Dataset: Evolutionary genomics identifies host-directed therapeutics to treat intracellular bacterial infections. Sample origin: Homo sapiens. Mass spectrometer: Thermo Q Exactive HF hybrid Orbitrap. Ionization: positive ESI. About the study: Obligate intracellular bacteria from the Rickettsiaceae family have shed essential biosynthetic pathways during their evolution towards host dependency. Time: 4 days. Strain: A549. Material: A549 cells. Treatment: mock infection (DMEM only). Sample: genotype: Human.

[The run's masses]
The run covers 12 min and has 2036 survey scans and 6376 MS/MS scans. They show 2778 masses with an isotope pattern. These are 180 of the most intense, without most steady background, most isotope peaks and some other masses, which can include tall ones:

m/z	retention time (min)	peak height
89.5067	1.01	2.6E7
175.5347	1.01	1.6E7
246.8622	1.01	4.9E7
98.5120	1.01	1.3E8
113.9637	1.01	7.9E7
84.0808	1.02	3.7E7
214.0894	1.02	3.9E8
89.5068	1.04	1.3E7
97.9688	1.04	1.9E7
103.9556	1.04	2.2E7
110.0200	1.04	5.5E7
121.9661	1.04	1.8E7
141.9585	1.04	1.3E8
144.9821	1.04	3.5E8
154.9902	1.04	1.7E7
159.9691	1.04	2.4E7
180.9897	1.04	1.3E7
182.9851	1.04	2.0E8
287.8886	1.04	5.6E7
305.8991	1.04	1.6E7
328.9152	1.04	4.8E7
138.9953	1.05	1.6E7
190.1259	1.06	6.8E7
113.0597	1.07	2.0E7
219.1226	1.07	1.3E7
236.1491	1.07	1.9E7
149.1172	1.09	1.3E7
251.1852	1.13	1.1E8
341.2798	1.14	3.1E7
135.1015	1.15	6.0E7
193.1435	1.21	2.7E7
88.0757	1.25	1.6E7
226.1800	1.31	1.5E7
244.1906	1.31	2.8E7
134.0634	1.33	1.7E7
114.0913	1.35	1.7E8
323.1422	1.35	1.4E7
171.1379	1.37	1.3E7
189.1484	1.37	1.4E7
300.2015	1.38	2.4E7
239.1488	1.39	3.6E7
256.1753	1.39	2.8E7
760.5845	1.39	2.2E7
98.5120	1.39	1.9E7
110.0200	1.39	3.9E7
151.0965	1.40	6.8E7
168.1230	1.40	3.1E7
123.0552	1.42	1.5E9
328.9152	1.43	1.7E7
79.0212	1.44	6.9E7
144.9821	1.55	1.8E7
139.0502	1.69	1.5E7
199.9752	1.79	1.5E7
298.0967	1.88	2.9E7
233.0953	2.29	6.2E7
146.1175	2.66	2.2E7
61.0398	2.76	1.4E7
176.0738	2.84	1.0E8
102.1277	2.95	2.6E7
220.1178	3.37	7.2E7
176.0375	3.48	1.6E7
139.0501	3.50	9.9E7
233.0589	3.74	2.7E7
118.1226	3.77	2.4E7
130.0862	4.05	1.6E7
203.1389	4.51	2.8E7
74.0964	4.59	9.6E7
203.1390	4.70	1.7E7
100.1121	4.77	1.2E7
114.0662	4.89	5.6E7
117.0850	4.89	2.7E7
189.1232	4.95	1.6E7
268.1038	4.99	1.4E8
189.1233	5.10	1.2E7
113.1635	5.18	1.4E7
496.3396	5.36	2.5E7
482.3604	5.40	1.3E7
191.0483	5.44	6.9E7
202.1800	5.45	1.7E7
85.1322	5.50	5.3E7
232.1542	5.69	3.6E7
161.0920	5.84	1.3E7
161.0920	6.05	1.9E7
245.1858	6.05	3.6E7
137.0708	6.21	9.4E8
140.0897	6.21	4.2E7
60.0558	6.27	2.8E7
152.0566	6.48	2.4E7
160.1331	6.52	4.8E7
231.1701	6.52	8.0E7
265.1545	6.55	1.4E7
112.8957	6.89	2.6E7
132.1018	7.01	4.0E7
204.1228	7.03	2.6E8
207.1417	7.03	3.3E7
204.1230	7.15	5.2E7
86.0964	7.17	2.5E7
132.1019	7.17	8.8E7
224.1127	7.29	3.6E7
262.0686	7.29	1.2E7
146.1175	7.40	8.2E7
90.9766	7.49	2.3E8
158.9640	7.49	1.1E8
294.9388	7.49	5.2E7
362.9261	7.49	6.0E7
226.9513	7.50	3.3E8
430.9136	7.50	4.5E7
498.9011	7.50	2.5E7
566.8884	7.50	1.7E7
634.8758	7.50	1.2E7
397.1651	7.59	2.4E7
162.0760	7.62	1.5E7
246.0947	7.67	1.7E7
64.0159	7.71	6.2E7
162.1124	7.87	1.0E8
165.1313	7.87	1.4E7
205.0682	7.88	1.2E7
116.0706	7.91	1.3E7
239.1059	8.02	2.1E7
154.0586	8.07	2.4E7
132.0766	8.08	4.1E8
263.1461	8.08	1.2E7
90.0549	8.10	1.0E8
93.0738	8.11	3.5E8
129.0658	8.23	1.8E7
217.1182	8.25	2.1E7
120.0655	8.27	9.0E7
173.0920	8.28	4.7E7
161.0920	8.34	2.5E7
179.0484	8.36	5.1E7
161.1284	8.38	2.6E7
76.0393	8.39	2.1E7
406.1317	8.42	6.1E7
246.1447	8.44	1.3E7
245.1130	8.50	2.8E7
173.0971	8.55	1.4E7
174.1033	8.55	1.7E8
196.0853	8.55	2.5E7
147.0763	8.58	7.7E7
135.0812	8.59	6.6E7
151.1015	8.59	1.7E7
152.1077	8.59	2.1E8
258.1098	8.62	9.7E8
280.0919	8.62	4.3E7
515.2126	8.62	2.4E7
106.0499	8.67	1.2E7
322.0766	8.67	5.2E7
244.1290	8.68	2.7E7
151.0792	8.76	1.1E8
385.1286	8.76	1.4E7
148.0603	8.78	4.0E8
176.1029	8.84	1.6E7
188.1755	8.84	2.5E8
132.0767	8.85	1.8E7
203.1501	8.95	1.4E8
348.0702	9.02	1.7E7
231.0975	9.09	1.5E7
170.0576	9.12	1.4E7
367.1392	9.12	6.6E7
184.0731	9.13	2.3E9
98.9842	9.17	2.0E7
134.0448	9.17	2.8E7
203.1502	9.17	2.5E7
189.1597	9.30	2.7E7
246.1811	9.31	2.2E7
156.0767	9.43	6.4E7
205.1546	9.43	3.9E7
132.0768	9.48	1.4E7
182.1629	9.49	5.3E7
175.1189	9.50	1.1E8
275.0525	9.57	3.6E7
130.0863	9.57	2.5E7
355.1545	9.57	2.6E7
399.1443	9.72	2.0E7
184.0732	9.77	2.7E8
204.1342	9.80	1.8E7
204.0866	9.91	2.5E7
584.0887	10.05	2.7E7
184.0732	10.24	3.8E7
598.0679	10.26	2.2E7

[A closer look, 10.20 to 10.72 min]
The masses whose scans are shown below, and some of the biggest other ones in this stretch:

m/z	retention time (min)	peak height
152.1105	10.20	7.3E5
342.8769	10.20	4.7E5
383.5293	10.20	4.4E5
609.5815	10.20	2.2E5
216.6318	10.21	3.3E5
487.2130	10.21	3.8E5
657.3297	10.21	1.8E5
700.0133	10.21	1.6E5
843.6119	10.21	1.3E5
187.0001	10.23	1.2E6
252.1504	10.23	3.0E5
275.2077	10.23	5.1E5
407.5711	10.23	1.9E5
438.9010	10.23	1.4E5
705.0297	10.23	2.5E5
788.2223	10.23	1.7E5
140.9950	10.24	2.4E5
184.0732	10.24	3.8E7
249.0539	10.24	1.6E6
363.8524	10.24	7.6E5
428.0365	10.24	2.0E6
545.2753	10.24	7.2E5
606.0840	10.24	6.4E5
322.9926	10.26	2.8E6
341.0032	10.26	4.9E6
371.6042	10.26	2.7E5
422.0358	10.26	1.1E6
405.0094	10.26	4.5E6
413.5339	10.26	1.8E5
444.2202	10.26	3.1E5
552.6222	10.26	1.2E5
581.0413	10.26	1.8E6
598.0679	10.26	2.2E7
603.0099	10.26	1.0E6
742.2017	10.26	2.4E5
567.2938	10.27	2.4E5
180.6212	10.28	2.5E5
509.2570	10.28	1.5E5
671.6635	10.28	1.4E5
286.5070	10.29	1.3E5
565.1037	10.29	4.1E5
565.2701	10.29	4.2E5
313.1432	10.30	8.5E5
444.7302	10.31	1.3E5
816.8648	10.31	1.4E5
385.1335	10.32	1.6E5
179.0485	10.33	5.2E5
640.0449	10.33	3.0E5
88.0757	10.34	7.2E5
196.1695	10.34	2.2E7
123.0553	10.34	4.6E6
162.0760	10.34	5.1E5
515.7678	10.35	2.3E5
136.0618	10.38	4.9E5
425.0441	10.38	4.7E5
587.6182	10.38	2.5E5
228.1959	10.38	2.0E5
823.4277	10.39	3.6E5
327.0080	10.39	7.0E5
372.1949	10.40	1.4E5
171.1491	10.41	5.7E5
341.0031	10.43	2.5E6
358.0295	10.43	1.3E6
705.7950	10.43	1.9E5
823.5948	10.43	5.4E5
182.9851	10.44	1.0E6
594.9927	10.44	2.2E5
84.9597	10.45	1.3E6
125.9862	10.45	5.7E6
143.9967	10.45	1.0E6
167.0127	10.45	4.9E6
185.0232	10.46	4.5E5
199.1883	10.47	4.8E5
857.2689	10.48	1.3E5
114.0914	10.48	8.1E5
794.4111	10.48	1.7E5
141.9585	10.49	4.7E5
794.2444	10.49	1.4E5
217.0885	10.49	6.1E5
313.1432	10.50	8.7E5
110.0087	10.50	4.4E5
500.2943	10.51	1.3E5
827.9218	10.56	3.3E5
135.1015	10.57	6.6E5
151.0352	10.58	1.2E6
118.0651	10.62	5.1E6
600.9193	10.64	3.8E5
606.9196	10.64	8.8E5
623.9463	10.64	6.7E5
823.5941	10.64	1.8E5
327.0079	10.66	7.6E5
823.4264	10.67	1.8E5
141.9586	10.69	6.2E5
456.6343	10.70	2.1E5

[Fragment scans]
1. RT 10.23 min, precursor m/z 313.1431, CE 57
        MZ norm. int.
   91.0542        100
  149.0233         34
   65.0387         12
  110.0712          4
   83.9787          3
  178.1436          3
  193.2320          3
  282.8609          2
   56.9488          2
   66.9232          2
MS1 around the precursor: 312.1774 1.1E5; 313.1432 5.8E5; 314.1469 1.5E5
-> Composition C19H21O4+; not identified further. Estimated probability 1.00.
Assigned peaks:
149.0233 C8H5O3+
91.0542 C7H7+
65.0387 C5H5+

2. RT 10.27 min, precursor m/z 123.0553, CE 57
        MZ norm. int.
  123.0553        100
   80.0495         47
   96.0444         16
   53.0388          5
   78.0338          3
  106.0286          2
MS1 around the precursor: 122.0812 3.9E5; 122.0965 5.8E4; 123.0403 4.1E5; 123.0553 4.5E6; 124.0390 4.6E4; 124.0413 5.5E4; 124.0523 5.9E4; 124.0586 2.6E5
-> [M+H]+ of Nicotinamide (C6H6N2O); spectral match. NC(=O)c1cccnc1.
Assigned peaks:
123.0553 C6H7N2O+ precursor
106.0286 C6H4NO+
96.0444 C5H6NO+
80.0495 C5H6N+
78.0338 C5H4N+
53.0388 C4H5+

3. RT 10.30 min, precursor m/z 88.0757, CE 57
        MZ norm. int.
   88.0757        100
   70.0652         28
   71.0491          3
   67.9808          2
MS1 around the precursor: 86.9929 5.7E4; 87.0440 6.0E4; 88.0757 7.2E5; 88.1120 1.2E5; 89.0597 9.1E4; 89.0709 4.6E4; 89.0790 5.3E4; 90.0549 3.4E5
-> Ion C4H10NO+, likely [M+H]+ of C4H9NO; structure open. Estimated probability 0.94.
Assigned peaks:
88.0757 C4H10NO+ precursor
71.0491 C4H7O+
70.0652 C4H8N+
Candidates for C4H9NO [M+H]+, with the chance of each:
4% 3-iminobutan-2-ol, CC(=N)C(C)O
4% 4-iminobutan-2-ol, CC(O)CC=N
4% 4-iminobutan-1-ol, N=CCCCO
88% something else

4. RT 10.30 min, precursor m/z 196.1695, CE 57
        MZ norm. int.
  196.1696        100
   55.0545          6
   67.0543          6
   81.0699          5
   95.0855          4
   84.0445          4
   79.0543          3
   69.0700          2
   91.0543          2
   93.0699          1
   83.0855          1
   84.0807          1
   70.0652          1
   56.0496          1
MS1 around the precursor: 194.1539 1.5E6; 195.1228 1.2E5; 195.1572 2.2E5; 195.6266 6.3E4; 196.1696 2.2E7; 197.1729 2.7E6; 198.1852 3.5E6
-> Ion C12H22NO+, likely [M+H]+ of C12H21NO; structure open. Estimated probability 0.75.
Assigned peaks:
196.1696 C12H22NO+ precursor
95.0855 C7H11+
93.0699 C7H9+
91.0543 C7H7+
84.0807 C5H10N+
84.0445 C4H6NO+
83.0855 C6H11+
81.0699 C6H9+
79.0543 C6H7+
70.0652 C4H8N+
69.0700 C5H9+
67.0543 C5H7+
56.0496 C3H6N+
55.0545 C4H7+
Candidates for C12H21NO [M+H]+, with the chance of each:
17% 5-[(E)-oct-1-enyl]pyrrolidin-2-one, CCCCCCC=CC1CCC(=O)N1
83% something else

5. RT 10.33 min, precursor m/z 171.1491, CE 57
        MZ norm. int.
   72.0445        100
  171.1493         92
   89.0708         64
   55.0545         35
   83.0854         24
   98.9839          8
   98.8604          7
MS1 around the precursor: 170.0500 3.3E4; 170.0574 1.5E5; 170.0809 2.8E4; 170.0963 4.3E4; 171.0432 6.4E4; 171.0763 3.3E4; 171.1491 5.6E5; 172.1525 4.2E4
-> Ion C9H19N2O+, likely [M+H]+ of C9H18N2O; structure open. Estimated probability 0.89.
Assigned peaks:
171.1493 C9H19N2O+ precursor
89.0708 C3H9N2O+
83.0854 C6H11+
72.0445 C3H6NO+
55.0545 C4H7+
Candidates for C9H18N2O [M+H]+, with the chance of each:
28% 3-Cyclohexyl-1,1-dimethylurea, CN(C)C(=O)NC1CCCCC1
72% something else

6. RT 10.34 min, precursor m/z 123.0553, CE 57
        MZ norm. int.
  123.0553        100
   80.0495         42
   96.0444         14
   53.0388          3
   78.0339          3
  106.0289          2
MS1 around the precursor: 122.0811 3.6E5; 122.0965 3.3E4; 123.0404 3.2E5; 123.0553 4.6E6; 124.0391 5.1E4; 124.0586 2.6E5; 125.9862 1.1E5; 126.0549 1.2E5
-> [M+H]+, C6H6N2O, NC(=O)c1cccnc1, Nicotinamide [level 2].
Assigned peaks:
123.0553 C6H7N2O+ precursor
106.0289 C6H4NO+
96.0444 C5H6NO+
80.0495 C5H6N+
78.0339 C5H4N+
53.0388 C4H5+

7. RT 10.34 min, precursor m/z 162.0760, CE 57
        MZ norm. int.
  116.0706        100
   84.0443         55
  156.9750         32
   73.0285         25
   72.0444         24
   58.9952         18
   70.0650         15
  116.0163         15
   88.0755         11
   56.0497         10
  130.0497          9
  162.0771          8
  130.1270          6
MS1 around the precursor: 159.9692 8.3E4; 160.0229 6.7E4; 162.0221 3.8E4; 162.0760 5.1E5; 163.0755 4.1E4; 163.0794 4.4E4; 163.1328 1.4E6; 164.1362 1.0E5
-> Ion C6H12NO4+, likely [M+H]+ of C6H11NO4; structure open. Estimated probability 0.93.
Assigned peaks:
162.0771 C6H12NO4+ precursor
130.0497 C5H8NO3+
116.0706 C5H10NO2+
88.0755 C4H10NO+
84.0443 C4H6NO+
73.0285 C3H5O2+
72.0444 C3H6NO+
70.0650 C4H8N+
56.0497 C3H6N+

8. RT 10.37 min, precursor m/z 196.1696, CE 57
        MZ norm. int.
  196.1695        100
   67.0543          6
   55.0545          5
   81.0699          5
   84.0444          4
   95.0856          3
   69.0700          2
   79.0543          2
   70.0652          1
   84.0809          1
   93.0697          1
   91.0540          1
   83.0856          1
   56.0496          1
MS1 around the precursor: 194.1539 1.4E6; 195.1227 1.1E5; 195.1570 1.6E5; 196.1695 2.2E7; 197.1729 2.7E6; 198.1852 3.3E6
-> Ion C12H22NO+, likely [M+H]+ of C12H21NO; structure open. Estimated probability 0.75.
Assigned peaks:
196.1695 C12H22NO+ precursor
95.0856 C7H11+
93.0697 C7H9+
91.0540 C7H7+
84.0809 C5H10N+
84.0444 C4H6NO+
83.0856 C6H11+
81.0699 C6H9+
79.0543 C6H7+
70.0652 C4H8N+
69.0700 C5H9+
67.0543 C5H7+
56.0496 C3H6N+
55.0545 C4H7+
Candidates for C12H21NO [M+H]+, with the chance of each:
16% 5-[(E)-oct-1-enyl]pyrrolidin-2-one, CCCCCCC=CC1CCC(=O)N1
84% something else

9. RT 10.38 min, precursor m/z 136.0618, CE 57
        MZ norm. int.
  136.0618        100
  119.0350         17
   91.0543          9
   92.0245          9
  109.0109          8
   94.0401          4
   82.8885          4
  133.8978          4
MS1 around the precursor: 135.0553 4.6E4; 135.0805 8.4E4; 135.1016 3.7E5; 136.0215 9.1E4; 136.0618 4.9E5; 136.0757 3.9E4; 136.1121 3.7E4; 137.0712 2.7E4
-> Composition C5H6N5+; not identified further. This scan alone may not settle the call. Estimated probability 0.98.
Assigned peaks:
136.0618 C5H6N5+ precursor
119.0350 C5H3N4+
94.0401 C4H4N3+
92.0245 C4H2N3+

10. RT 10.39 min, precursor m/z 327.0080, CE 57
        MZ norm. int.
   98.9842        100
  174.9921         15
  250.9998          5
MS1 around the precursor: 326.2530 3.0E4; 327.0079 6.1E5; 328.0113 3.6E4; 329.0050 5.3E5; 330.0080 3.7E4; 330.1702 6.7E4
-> Tentative composition C9H19Cl3O4P+. Estimated probability 0.80.
Candidates for C9H18Cl3O4P [M+H]+, with the chance of each:
39% Tris(2-chloropropyl) phosphate, CC(Cl)COP(=O)(OCC(C)Cl)OCC(C)Cl
17% Tris(1-chloro-2-propyl)phosphate, CC(CCl)OP(=O)(OC(C)CCl)OC(C)CCl
6% bis(1-chloropropan-2-yl) 2-chloropropyl phosphate, CC(Cl)COP(=O)(OC(C)CCl)OC(C)CCl
4% 1-chloropropan-2-yl bis(2-chloropropyl) phosphate, CC(Cl)COP(=O)(OCC(C)Cl)OC(C)CCl
4% Tris(3-chloropropyl) phosphate, O=P(OCCCCl)(OCCCCl)OCCCCl
30% something else

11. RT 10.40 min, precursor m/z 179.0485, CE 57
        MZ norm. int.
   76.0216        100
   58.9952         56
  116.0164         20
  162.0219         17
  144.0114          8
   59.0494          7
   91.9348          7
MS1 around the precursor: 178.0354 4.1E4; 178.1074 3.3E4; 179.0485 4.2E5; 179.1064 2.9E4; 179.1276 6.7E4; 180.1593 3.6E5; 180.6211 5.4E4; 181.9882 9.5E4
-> Tentative: Cys-gly (C5H10N2O3S, [M+H]+), NC(CS)C(O)=NCC(=O)O, or a close isomer.
Assigned peaks:
162.0219 C5H8NO3S+
144.0114 C5H6NO2S+
116.0164 C4H6NOS+
76.0216 C2H6NS+
59.0494 C3H7O+
58.9952 C2H3S+

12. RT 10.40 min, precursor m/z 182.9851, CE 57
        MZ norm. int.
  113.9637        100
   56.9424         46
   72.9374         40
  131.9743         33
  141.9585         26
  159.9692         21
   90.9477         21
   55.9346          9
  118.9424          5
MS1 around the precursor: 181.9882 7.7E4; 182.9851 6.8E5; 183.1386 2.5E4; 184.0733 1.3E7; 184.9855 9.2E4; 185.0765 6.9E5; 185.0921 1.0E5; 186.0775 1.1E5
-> Reads as inorganic or metal-containing ion. Estimated probability 0.80.

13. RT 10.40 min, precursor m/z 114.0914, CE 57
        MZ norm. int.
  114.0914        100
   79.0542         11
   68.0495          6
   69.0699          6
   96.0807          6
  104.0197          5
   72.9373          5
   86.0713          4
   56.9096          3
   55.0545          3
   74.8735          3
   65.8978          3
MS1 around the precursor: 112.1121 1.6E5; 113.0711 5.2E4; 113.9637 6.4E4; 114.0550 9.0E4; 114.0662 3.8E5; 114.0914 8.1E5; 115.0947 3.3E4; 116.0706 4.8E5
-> Ion C6H12NO+, likely [M+H]+ of C6H11NO; structure open. Estimated probability 0.87.
Assigned peaks:
114.0914 C6H12NO+ precursor
96.0807 C6H10N+
79.0542 C6H7+
69.0699 C5H9+
68.0495 C4H6N+
55.0545 C4H7+
Candidates, with the chance of each:
30% Caprolactam, OC1=NCCCCC1 as [M+H]+
3% Leucine, CC(C)CC(N)C(=O)O as [M+H-H2O]+
67% something else

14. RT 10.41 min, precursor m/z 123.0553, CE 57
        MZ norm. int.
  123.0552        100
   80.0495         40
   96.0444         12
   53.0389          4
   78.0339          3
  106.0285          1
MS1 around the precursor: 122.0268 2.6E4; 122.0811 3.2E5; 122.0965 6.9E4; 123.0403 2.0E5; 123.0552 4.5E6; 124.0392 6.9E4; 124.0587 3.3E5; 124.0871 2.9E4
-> [M+H]+, C6H6N2O, NC(=O)c1cccnc1, Nicotinamide [level 2].
Assigned peaks:
123.0552 C6H7N2O+ precursor
106.0285 C6H4NO+
96.0444 C5H6NO+
80.0495 C5H6N+
78.0339 C5H4N+
53.0389 C4H5+

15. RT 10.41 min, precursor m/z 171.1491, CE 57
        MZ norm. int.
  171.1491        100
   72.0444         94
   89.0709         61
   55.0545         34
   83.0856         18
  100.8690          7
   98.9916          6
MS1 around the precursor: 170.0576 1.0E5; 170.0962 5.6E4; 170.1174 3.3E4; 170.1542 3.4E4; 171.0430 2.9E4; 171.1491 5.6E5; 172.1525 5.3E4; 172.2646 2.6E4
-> Ion C9H19N2O+, likely [M+H]+ of C9H18N2O; structure open. Estimated probability 0.89.
Assigned peaks:
171.1491 C9H19N2O+ precursor
89.0709 C3H9N2O+
83.0856 C6H11+
72.0444 C3H6NO+
55.0545 C4H7+
Candidates for C9H18N2O [M+H]+, with the chance of each:
28% 3-Cyclohexyl-1,1-dimethylurea, CN(C)C(=O)NC1CCCCC1
72% something else

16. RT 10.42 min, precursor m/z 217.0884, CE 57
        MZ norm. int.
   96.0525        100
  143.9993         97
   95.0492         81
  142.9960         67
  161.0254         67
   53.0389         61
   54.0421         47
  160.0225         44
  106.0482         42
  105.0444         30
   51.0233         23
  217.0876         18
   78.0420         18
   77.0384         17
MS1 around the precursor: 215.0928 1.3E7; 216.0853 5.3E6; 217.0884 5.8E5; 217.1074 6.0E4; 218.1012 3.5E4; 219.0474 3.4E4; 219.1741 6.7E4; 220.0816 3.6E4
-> Probably not a sample metabolite as such: magnesium adduct ion, MgC4H16N3O4Na+. Estimated probability 0.55.

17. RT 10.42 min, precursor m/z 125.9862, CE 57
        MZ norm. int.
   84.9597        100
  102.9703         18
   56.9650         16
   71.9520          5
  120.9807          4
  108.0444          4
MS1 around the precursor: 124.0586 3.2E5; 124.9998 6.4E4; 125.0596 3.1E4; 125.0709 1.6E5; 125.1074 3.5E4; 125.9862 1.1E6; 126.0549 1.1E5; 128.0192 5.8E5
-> Probably not a sample metabolite as such: calcium adduct ion, CaC3H4NO2+. Estimated probability 0.65.

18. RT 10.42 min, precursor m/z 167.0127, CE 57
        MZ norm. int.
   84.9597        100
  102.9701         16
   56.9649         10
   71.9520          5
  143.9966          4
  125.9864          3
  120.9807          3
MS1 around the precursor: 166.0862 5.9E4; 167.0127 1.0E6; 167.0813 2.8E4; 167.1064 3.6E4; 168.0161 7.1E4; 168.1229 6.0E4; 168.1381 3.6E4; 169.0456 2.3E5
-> Reads as inorganic or metal-containing ion. Estimated probability 0.80.

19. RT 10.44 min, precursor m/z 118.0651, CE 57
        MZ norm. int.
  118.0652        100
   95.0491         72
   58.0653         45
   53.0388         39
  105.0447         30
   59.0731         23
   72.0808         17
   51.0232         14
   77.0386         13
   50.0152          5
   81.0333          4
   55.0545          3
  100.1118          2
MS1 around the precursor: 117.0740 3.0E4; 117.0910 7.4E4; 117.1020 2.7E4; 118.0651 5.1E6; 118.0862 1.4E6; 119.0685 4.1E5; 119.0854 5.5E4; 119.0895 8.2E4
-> Composition C8H8N+; not identified further.

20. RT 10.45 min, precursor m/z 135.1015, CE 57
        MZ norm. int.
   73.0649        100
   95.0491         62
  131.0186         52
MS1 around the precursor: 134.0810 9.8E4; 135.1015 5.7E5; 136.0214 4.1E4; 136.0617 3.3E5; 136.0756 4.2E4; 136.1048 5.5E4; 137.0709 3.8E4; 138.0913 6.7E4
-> Ion C6H15O3+, likely [M+H]+ of C6H14O3; structure open.

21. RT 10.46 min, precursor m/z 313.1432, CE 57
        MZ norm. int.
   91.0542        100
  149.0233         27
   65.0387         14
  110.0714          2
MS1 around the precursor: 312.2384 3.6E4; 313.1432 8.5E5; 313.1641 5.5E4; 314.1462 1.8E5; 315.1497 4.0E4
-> [M+H]+ of C19H20O4; probably Benzyl butyl phthalate, CCCCOC(=O)c1ccccc1C(=O)OCc1ccccc1 or a near isomer. Estimated probability 0.85.
Assigned peaks:
149.0233 C8H5O3+
91.0542 C7H7+
65.0387 C5H5+

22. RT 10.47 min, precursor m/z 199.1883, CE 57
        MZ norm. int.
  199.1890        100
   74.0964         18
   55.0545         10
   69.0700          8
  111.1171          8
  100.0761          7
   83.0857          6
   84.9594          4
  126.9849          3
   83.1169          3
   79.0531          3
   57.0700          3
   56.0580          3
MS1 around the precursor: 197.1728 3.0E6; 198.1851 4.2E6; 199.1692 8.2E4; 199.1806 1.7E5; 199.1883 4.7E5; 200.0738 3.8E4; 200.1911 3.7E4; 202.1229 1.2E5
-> Tentative composition C12H24NO+. The selected precursor is its M+1 isotope peak. Estimated probability 0.79.

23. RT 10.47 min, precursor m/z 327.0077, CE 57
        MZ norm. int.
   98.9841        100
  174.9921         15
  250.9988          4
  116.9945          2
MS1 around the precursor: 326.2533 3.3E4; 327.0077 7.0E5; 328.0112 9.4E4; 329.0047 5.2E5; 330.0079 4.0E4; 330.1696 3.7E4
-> Tentative composition C9H19Cl3O4P+. Estimated probability 0.88. Likely class: Organic phosphoric acids and derivatives.

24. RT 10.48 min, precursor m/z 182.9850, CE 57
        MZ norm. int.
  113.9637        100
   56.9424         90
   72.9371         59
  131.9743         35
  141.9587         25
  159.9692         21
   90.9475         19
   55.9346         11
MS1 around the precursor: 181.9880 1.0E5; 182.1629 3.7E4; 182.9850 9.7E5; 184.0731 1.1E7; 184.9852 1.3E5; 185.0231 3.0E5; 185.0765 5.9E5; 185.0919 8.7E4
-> Reads as inorganic or metal-containing ion. Estimated probability 0.80.

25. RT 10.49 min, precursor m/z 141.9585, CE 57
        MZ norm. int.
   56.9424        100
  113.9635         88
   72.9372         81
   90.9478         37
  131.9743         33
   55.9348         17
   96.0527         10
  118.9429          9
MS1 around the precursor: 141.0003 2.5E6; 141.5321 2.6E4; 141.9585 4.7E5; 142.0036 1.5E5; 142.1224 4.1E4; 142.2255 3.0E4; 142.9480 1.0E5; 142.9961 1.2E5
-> Reads as inorganic or metal-containing ion. Estimated probability 0.80.

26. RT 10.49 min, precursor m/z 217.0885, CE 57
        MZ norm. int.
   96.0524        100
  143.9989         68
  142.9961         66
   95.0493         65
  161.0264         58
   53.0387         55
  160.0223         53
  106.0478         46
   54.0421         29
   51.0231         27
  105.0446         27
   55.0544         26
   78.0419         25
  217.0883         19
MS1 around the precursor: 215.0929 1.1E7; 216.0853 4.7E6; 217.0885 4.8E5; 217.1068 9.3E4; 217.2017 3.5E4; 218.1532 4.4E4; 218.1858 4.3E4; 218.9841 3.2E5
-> Probably not a sample metabolite as such: magnesium adduct ion, MgC4H16N3O4Na+. Estimated probability 0.55.

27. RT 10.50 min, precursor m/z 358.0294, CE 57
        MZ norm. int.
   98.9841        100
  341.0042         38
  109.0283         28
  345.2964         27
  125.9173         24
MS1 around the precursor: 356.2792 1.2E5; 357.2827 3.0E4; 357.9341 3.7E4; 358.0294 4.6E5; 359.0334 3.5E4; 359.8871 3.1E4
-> Tentative composition C6H18NO12P2+. Estimated probability 0.58.
Assigned peaks:
341.0042 C6H15O12P2+
109.0283 C6H5O2+
98.9841 H4O4P+
Candidates for C6H14O12P2 [M+NH4]+, with the chance of each:
38% Glucose-1,6-diphosphate, O=P(O)(O)OCC1OC(OP(=O)(O)O)C(O)C(O)C1O
62% something else

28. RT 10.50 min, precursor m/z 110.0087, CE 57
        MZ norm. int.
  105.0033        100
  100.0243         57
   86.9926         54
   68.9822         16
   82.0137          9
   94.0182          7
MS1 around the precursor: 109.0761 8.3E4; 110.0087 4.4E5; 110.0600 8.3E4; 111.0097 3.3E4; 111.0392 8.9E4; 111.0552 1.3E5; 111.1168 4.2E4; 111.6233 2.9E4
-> Probably not a sample metabolite as such: magnesium adduct ion, MgC3H4NO2+. Estimated probability 0.97.

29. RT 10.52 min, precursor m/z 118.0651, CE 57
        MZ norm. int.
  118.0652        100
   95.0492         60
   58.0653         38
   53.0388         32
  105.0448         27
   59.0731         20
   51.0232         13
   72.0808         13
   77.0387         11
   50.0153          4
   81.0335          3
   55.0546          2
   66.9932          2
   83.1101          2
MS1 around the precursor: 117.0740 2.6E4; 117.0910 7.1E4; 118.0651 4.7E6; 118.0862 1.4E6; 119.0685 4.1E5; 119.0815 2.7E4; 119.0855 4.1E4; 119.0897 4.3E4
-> Composition C8H8N+; not identified further.

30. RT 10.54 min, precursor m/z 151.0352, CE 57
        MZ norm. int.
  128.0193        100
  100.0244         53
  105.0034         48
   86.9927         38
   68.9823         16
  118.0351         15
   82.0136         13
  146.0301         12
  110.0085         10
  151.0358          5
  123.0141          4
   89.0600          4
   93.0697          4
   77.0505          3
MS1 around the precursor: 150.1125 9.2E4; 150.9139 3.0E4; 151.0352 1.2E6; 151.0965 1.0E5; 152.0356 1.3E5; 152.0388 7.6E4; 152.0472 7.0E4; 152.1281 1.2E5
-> Probably not a sample metabolite as such: magnesium adduct ion, MgC5H7N2O2+. Estimated probability 0.79.

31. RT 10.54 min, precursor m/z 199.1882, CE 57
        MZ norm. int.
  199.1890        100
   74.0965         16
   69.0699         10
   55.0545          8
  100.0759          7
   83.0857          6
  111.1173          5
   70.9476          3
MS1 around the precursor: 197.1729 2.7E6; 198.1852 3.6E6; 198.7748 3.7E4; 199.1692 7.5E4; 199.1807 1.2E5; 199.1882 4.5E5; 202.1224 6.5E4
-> Fragments with one fitting formula: 74.0965 C4H12N+.

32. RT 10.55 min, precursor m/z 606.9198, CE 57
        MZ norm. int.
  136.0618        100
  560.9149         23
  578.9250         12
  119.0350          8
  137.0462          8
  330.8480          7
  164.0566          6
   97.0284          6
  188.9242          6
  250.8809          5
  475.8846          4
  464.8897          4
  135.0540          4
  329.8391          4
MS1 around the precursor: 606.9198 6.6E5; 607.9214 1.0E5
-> Precursor loses CO to 578.9250, CH2O2 to 560.9149. Fragments with one fitting formula: 164.0566 C6H6N5O+, 137.0462 C5H5N4O+, 136.0618 C5H6N5+, 119.0350 C5H3N4+, 97.0284 C5H5O2+.

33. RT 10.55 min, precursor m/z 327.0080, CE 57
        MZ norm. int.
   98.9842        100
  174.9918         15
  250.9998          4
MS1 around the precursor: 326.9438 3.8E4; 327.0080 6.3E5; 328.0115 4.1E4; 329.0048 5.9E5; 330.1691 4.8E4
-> Tentative composition C9H19Cl3O4P+. Estimated probability 0.88.

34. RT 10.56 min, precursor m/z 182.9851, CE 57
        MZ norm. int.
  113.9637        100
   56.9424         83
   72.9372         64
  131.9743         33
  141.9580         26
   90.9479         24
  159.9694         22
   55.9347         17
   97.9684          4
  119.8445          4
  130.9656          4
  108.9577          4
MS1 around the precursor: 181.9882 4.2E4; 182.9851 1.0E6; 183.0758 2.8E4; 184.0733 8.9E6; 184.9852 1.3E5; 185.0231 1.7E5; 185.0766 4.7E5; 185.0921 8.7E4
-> Reads as inorganic or metal-containing ion. Estimated probability 0.80.

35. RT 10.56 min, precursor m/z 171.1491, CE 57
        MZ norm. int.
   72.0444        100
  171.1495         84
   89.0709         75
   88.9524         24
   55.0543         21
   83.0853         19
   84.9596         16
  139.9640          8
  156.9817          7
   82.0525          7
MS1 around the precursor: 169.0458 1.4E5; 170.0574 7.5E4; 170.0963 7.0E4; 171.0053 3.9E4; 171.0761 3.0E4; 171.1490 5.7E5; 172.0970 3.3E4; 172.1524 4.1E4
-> [M+H]+ of C9H18N2O; best candidate, uncertain: 3-Cyclohexyl-1,1-dimethylurea, CN(C)C(=O)NC1CCCCC1. Estimated probability 0.55.
Assigned peaks:
171.1495 C9H19N2O+ precursor
89.0709 C3H9N2O+
83.0853 C6H11+
72.0444 C3H6NO+
55.0543 C4H7+
Candidates for C9H18N2O [M+H]+, with the chance of each:
55% 3-Cyclohexyl-1,1-dimethylurea, CN(C)C(=O)NC1CCCCC1
45% something else

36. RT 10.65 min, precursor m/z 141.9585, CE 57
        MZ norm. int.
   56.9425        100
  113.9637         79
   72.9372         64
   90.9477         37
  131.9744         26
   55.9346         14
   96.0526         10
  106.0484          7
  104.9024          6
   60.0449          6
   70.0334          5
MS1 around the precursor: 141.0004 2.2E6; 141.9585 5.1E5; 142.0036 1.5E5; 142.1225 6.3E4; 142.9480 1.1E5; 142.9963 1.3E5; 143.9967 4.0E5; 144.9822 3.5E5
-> Reads as inorganic or metal-containing ion. Estimated probability 0.80.

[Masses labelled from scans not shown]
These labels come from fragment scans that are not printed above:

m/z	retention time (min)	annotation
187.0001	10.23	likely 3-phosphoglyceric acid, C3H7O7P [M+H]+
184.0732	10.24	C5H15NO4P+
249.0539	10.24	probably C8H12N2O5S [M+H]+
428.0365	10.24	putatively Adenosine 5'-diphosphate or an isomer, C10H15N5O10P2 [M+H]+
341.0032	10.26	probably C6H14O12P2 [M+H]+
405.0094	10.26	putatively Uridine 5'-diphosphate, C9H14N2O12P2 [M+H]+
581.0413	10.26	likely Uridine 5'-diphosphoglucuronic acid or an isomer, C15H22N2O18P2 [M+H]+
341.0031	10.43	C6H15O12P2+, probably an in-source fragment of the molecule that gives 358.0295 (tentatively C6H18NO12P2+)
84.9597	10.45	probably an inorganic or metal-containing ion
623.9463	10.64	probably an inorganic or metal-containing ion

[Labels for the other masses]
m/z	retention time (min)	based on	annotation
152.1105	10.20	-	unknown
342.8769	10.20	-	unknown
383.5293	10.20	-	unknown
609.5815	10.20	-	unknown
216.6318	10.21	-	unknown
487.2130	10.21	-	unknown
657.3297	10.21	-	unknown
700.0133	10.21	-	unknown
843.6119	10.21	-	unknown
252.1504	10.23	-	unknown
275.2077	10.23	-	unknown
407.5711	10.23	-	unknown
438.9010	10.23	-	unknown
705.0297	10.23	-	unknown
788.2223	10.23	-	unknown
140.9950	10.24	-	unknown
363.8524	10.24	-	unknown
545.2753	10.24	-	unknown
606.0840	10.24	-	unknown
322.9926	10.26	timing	probably [M+H-H2O]+ of the molecule that gives 341.0032 (C6H14O12P2)
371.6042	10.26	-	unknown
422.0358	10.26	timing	probably [M+NH4]+ of the molecule that gives 405.0094 (putatively Uridine 5'-diphosphate)
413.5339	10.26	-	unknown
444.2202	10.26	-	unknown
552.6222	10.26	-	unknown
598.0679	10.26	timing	probably [M+NH4]+ of the molecule that gives 581.0413 (likely Uridine 5'-diphosphoglucuronic acid or an isomer)
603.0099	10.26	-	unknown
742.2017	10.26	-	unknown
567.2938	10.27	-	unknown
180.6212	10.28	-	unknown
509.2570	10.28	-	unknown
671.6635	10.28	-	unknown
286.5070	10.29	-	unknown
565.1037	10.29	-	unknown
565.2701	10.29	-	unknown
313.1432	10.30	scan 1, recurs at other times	C19H21O4+ (perhaps background, or a peak's tail)
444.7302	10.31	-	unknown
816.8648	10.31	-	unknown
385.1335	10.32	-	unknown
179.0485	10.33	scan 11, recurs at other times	tentatively Cys-gly or an isomer, C5H10N2O3S [M+H]+ (perhaps background, or a peak's tail)
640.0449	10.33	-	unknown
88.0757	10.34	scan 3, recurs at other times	probably C4H9NO [M+H]+ (perhaps background, or a peak's tail)
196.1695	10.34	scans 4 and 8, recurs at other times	probably C12H21NO [M+H]+ (perhaps background, or a peak's tail)
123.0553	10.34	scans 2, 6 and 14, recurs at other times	putatively Nicotinamide, C6H6N2O [M+H]+ (perhaps background, or a peak's tail)
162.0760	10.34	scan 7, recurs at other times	probably C6H11NO4 [M+H]+ (perhaps background, or a peak's tail)
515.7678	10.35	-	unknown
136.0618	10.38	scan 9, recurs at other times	probably C5H6N5+ (perhaps background, or a peak's tail)
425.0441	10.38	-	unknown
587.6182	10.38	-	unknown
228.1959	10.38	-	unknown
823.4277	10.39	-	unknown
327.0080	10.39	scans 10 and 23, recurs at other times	tentatively C9H19Cl3O4P+ (perhaps background, or a peak's tail)
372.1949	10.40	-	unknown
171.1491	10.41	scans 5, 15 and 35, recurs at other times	tentatively 3-Cyclohexyl-1,1-dimethylurea, C9H18N2O [M+H]+ (perhaps background, or a peak's tail)
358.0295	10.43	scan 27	tentatively C6H18NO12P2+
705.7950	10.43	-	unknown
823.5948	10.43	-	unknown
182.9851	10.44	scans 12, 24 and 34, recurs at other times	probably an inorganic or metal-containing ion (perhaps background, or a peak's tail)
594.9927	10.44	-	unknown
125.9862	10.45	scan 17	probably a calcium adduct ion
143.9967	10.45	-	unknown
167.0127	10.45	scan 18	probably an inorganic or metal-containing ion
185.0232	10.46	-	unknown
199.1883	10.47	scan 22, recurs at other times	perhaps an isotope peak of C12H24NO+ (perhaps background, or a peak's tail)
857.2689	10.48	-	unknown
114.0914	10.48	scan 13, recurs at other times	probably C6H11NO [M+H]+ (perhaps background, or a peak's tail)
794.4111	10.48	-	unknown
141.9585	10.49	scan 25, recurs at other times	probably an inorganic or metal-containing ion (perhaps background, or a peak's tail)
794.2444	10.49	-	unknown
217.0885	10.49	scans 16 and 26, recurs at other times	probably a magnesium adduct ion (perhaps background, or a peak's tail)
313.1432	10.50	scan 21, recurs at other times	likely Benzyl butyl phthalate or an isomer, C19H20O4 [M+H]+, usually a lab contaminant (perhaps background, or a peak's tail)
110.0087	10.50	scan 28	probably a magnesium adduct ion
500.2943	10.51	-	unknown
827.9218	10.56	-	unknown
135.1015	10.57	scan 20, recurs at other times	probably C6H14O3 [M+H]+ (perhaps background, or a peak's tail)
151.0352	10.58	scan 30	probably a magnesium adduct ion
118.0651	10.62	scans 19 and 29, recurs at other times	probably C8H8N+ (perhaps background, or a peak's tail)
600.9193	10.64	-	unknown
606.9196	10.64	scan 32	unknown
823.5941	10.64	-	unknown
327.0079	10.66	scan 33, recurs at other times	tentatively C9H19Cl3O4P+ (perhaps background, or a peak's tail)
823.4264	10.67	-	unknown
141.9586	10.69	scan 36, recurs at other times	probably an inorganic or metal-containing ion (perhaps background, or a peak's tail)
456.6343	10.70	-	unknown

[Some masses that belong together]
- At 10.26 min, 2 masses probably come from one molecule, C6H14O12P2: 341.0032 [M+H]+ and 322.9926 [M+H-H2O]+.
- At 10.26 min, 2 masses probably come from one molecule, putatively Uridine 5'-diphosphate (C9H14N2O12P2): 405.0094 [M+H]+ and 422.0358 [M+NH4]+.
- At 10.26 min, 2 masses probably come from one molecule, likely Uridine 5'-diphosphoglucuronic acid or an isomer (C15H22N2O18P2): 581.0413 [M+H]+ and 598.0679 [M+NH4]+.